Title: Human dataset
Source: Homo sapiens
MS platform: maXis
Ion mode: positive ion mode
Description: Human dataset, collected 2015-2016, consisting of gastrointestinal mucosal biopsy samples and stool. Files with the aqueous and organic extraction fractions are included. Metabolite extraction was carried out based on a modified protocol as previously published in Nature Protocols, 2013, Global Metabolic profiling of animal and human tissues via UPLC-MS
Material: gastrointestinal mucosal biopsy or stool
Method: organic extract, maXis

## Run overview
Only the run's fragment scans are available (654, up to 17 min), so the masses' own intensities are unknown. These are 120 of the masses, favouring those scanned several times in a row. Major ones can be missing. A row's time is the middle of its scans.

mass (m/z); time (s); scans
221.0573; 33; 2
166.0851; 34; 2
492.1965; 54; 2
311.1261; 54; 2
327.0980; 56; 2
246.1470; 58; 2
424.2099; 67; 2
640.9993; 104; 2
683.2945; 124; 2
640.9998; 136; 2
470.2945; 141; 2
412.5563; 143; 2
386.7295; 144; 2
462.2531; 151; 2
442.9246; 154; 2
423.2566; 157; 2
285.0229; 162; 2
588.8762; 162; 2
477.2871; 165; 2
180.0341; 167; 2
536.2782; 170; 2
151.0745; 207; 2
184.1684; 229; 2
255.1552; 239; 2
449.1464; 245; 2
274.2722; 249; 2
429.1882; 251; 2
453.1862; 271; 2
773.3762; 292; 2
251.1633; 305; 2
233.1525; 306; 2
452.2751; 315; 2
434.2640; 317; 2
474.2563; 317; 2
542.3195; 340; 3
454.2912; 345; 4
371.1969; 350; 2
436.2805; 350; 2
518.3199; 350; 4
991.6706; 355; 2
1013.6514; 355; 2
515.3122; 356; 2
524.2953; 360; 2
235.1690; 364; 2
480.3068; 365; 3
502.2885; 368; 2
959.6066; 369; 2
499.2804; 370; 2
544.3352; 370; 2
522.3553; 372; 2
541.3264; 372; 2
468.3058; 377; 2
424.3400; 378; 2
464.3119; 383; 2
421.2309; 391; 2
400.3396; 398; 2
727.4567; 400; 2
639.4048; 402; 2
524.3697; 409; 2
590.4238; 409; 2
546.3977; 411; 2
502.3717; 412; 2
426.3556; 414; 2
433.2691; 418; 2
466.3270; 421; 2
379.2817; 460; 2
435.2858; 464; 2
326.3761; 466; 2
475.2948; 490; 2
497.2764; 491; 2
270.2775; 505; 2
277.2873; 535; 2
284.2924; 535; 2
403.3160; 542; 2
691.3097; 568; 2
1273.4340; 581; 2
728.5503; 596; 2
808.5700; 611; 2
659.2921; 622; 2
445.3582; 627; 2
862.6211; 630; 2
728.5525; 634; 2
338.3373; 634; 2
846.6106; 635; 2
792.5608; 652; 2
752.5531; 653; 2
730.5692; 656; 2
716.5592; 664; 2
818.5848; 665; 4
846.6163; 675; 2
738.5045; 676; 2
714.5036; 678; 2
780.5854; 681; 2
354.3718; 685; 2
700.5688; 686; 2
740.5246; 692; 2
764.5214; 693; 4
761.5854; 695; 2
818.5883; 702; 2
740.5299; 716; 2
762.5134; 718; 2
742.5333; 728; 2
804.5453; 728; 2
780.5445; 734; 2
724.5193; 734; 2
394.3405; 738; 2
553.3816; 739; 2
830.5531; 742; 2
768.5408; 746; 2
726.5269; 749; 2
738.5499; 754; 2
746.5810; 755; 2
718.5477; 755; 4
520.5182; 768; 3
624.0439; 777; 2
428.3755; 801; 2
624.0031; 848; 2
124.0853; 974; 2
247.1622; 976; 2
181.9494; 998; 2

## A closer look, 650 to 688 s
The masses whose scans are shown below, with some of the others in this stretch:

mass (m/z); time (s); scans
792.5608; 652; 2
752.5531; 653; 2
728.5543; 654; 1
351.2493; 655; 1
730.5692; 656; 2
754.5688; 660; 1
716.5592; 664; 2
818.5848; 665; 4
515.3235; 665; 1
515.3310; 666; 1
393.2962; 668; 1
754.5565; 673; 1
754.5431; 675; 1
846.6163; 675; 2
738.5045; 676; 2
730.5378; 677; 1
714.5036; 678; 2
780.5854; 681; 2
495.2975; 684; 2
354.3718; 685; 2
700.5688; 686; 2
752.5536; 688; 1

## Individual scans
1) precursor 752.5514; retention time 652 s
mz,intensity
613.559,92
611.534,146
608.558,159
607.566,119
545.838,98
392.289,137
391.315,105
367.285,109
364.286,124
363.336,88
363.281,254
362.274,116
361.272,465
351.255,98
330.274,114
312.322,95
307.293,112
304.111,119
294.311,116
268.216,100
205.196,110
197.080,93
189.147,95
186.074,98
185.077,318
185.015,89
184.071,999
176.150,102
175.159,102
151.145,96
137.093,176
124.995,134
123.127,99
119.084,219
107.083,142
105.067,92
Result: Tentative composition C43H79NO7P+. Confidence 0.89. Likely class: Glycerophospholipids. A better scan would help confirm this.
Fragment ions:
- 119.084 C9H11+
- 184.071 C5H15NO4P+
- 186.074 C8H12NO4+
- 189.147 C10H21O3+
- 197.080 C10H13O4+
- 361.272 C23H37O3+
- 392.289 C20H43NO4P+
- 608.558 C38H74NO4+
- 611.534 C41H71O3+

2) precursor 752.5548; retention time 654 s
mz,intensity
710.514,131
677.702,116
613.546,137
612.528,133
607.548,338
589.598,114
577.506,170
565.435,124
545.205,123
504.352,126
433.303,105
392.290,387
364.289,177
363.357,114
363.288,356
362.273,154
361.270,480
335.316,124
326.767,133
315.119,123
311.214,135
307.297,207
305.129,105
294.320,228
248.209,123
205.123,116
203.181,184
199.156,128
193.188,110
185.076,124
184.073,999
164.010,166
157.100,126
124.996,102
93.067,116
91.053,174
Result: The ion is C41H80NNaO7P+. Confidence 0.95. Likely class: Glycerophospholipids. This ion alone may not settle the call.
Fragment ions:
- 91.053 C7H7+
- 157.100 C12H13+
- 363.288 C23H39O3+
- 363.357 C23H48NaO+
- 613.546 C39H74NaO3+

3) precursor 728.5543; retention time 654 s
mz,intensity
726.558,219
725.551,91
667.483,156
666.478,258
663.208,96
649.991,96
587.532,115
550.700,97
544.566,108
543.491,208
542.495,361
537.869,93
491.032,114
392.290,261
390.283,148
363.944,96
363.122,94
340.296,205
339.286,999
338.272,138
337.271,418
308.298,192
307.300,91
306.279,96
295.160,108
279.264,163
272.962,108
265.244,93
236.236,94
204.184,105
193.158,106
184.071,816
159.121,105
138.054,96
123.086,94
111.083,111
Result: Tentative composition C41H79NO7P+. Confidence 0.79.
Fragment ions:
- 138.054 C7H8NO2+
- 184.071 C5H15NO4P+
- 193.158 C13H21O+
- 236.236 C16H30N+
- 306.279 C20H36NO+
- 307.300 C21H39O+
- 337.271 C21H37O3+
- 339.286 C21H39O3+
- 340.296 C24H38N+
- 587.532 C39H71O3+
- 666.478 C38H69NO6P+

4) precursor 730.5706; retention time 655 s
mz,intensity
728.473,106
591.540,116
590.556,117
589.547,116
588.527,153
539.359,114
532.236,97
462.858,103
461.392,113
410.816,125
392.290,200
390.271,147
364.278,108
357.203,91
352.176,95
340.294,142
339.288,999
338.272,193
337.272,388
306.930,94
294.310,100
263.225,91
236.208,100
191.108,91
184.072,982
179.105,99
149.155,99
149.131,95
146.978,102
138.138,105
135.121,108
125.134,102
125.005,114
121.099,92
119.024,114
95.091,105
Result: The ion is C41H81NO7P+. Confidence 0.98.
Fragment ions:
- 121.099 C9H13+
- 149.131 C11H17+
- 179.105 C11H15O2+
- 184.072 C5H15NO4P+
- 337.272 C21H37O3+
- 339.288 C21H39O3+
- 390.271 C24H38O4+•
- 590.556 C35H77NO3P+
- 591.540 C35H76O4P+

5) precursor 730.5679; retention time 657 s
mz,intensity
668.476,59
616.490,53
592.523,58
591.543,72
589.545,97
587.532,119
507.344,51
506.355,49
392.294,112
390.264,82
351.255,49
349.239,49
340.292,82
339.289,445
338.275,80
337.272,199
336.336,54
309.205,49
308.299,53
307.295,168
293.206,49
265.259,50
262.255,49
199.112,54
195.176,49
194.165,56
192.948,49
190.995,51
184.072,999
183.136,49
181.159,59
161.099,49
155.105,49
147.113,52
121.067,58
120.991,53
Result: Tentative composition C41H81NO7P+. Confidence 0.61.
Fragment ions:
- 155.105 C9H15O2+
- 181.159 C12H21O+
- 183.136 C11H19O2+
- 184.072 C5H15NO4P+
- 309.205 C18H29O4+
- 337.272 C21H37O3+
- 339.289 C21H39O3+
- 390.264 C23H36NO4+
- 392.294 C27H38NO+
- 506.355 C26H53NO6P+
- 507.344 C26H52O7P+
- 591.543 C35H76O4P+

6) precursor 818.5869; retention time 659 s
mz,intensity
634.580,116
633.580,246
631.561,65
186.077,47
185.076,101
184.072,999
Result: Likely formula C44H84NO10P ([M+H]+, ion C44H85NO10P+). Confidence 0.94.
Fragment ions:
- 184.072 C5H15NO4P+
- 631.561 C41H75O4+
- 633.580 C41H77O4+

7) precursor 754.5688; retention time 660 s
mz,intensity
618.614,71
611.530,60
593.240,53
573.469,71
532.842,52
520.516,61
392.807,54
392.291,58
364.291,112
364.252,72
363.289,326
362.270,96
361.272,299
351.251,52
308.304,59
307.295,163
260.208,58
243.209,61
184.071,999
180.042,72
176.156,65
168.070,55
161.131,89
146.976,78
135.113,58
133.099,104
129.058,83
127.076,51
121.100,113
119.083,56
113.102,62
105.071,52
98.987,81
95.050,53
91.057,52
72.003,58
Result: Tentative composition C43H81NO7P+.
Fragment ions:
- 121.100 C9H13+
- 127.076 C7H11O2+
- 133.099 C10H13+
- 161.131 C12H17+
- 184.071 C5H15NO4P+
- 243.209 C18H27+
- 351.251 C21H35O4+
- 361.272 C23H37O3+
- 363.289 C23H39O3+
- 618.614 C41H80NO2+

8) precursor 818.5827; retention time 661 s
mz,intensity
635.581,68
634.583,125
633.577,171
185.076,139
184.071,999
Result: Likely formula C44H84NO10P ([M+H]+, ion C44H85NO10P+). Confidence 0.94.
Fragment ions:
- 184.071 C5H15NO4P+
- 633.577 C41H77O4+
- 634.583 C37H81NO4P+

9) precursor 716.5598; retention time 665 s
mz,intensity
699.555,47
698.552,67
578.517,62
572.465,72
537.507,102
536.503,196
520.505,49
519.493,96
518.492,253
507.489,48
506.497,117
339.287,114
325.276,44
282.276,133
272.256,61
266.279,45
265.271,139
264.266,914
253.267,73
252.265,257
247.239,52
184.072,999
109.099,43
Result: [M+H]+ of PC O-32:2, C40H78NO7P (rule-based lipid annotation).
Fragment ions:
- 184.072 C5H15NO4P+
- 247.239 C18H31+
- 252.265 C17H34N+
- 264.266 C18H34N+
- 272.256 C16H34NO2+
- 282.276 C18H36NO+
- 339.287 C21H39O3+
- 507.489 C37H63+
- 518.492 C34H64NO2+
- 520.505 C34H66NO2+
- 536.503 C34H66NO3+

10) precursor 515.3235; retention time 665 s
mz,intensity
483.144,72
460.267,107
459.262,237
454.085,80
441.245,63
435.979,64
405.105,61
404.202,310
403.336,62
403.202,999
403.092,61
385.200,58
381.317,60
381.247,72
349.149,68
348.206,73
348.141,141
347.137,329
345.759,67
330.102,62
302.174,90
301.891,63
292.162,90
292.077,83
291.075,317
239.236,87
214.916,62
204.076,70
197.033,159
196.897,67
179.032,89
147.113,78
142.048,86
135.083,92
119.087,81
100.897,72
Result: Likely formula C31H47O4P ([M+H]+, ion C31H48O4P+). A better scan would help confirm this. Confidence 0.76.
Structure candidates for C31H47O4P [M+H]+, most likely first:
- 0.05 CC(=O)CP(=O)(Oc1ccc(C(C)(C)C)cc1C(C)(C)C)Oc1ccc(C(C)(C)C)cc1C(C)(C)C (in silico)
- 0.05 CC(C)(C)c1cc2c(c(C(C)(C)C)c1)OP(=O)(O)Oc1c(cc(C(C)(C)C)cc1C(C)(C)C)CCC2
- 0.90 something else
Fragment ions:
- 239.236 C16H31O+
- 291.075 C15H16O4P+
- 347.137 C19H24O4P+
- 403.202 C23H32O4P+
- 403.336 C30H43+
- 459.262 C27H40O4P+ (C4H8 lost)

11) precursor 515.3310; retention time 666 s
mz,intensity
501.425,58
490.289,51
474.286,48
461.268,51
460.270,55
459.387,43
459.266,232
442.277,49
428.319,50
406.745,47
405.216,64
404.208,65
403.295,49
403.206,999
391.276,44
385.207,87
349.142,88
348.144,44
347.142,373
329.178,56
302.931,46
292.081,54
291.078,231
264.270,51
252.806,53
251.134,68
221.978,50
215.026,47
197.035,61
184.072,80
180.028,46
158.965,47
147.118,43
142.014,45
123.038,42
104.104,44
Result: Tentative composition C29H48NaO6+. A better scan would help confirm this. Confidence 0.78.
Fragment ions:
- 403.206 C21H32NaO6+
- 459.266 C25H40NaO6+ (C4H8 lost)

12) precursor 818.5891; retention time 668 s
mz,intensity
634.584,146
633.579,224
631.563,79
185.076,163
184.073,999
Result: Likely formula C44H84NO10P ([M+H]+, ion C44H85NO10P+). Confidence 0.95.
Fragment ions:
- 184.073 C5H15NO4P+
- 631.563 C41H75O4+
- 633.579 C41H77O4+
- 634.584 C37H81NO4P+

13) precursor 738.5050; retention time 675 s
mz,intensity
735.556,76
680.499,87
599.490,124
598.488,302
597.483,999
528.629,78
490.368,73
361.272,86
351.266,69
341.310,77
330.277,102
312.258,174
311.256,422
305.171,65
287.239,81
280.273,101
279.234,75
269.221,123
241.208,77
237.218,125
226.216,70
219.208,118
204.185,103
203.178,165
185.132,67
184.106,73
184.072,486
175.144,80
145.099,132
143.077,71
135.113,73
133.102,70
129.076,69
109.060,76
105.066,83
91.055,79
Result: The ion is C41H73NO8P+. Confidence 1.00.
Fragment ions:
- 145.099 C11H13+
- 184.072 C5H15NO4P+
- 185.132 C14H17+
- 203.178 C15H23+
- 219.208 C16H27+
- 226.216 C14H28NO+
- 237.218 C16H29O+
- 311.256 C19H35O3+
- 330.277 C22H36NO+
- 361.272 C23H37O3+
- 680.499 C39H71NO6P+ (C2H2O2 lost)

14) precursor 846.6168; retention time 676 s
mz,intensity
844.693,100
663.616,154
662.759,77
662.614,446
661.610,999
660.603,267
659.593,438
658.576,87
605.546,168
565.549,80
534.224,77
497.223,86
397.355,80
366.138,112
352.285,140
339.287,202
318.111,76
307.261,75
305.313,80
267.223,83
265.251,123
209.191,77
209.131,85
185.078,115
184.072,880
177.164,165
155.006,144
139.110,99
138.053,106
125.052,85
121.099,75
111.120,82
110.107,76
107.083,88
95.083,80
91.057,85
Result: Level 3: PS 40:1 | C46H88NO10P | [M+H]+.
Fragment ions:
- 139.110 C9H15O+
- 177.164 C13H21+
- 209.131 C16H17+
- 265.251 C18H33O+
- 307.261 C20H35O2+
- 339.287 C21H39O3+
- 352.285 C21H38NO3+
- 565.549 C37H73O3+
- 605.546 C39H73O4+
- 658.576 C42H76NO4+
- 659.593 C43H79O4+
- 660.603 C39H83NO4P+
- 661.610 C43H81O4+

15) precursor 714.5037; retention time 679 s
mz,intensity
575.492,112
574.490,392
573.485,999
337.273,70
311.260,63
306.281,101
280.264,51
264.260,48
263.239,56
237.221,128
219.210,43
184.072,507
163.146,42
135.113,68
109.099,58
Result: The ion is C39H73NO8P+. Confidence 1.00.
Fragment ions:
- 163.146 C12H19+
- 184.072 C5H15NO4P+
- 219.210 C16H27+
- 237.221 C16H29O+
- 280.264 C18H34NO+
- 337.273 C21H37O3+
- 573.485 C37H65O4+

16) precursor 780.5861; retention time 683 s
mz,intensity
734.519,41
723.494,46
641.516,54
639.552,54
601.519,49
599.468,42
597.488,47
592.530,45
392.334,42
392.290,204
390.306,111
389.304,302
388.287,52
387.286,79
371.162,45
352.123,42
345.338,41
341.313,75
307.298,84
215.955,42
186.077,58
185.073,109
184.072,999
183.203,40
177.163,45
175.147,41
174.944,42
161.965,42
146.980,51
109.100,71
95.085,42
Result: Likely formula C45H82NO7P ([M+H]+, ion C45H83NO7P+). Confidence 0.76.
Fragment ions:
- 95.085 C7H11+
- 109.100 C8H13+
- 175.147 C13H19+
- 177.163 C13H21+
- 184.072 C5H15NO4P+
- 307.298 C21H39O+
- 387.286 C25H39O3+
- 389.304 C25H41O3+

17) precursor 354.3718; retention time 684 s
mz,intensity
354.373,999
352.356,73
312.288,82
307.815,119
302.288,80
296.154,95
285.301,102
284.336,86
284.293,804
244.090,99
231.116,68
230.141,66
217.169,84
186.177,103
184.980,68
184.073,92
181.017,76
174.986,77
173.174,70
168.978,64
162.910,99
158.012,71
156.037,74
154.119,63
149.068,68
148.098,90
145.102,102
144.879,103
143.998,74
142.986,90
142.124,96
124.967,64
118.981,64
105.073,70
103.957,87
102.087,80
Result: Tentative composition C23H48NO+.

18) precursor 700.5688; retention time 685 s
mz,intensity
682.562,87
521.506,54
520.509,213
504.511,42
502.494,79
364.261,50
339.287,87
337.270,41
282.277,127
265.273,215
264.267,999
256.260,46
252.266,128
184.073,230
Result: Fragments are those of a hexosylceramide. Mass fits HexCer 18:1;O2/16:0, C40H77NO8, as [M+H]+.
Fragment ions:
- 252.266 C17H34N+
- 256.260 C16H34NO+
- 264.267 C18H34N+
- 282.277 C18H36NO+
- 337.270 C21H37O3+
- 339.287 C21H39O3+
- 364.261 C25H34NO+
- 502.494 C34H64NO+
- 504.511 C34H66NO+
- 520.509 C34H66NO2+
- 521.506 C38H65+
- 682.562 C40H76NO7+ (H2O lost)

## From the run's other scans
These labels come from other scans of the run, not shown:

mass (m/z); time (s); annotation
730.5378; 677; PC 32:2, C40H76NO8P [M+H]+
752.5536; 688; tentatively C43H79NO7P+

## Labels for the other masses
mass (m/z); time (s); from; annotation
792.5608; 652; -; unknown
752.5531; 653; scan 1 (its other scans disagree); tentatively C43H79NO7P+
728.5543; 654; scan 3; tentatively C41H79NO7P+
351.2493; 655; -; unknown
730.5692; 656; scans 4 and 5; C41H81NO7P+
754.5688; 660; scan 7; tentatively C43H81NO7P+
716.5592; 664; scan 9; PC O-32:2, C40H78NO7P [M+H]+
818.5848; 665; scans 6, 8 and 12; probably C44H84NO10P [M+H]+
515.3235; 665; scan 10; probably C31H47O4P [M+H]+
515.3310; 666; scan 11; tentatively C29H48NaO6+
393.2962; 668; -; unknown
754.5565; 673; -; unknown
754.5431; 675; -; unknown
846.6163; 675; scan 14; PS 40:1, C46H88NO10P [M+H]+
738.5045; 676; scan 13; C41H73NO8P+
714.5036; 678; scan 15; C39H73NO8P+
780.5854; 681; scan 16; probably C45H82NO7P [M+H]+
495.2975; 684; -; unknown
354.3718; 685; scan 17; tentatively C23H48NO+
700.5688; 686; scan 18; HexCer 18:1;O2/16:0, C40H77NO8 [M+H]+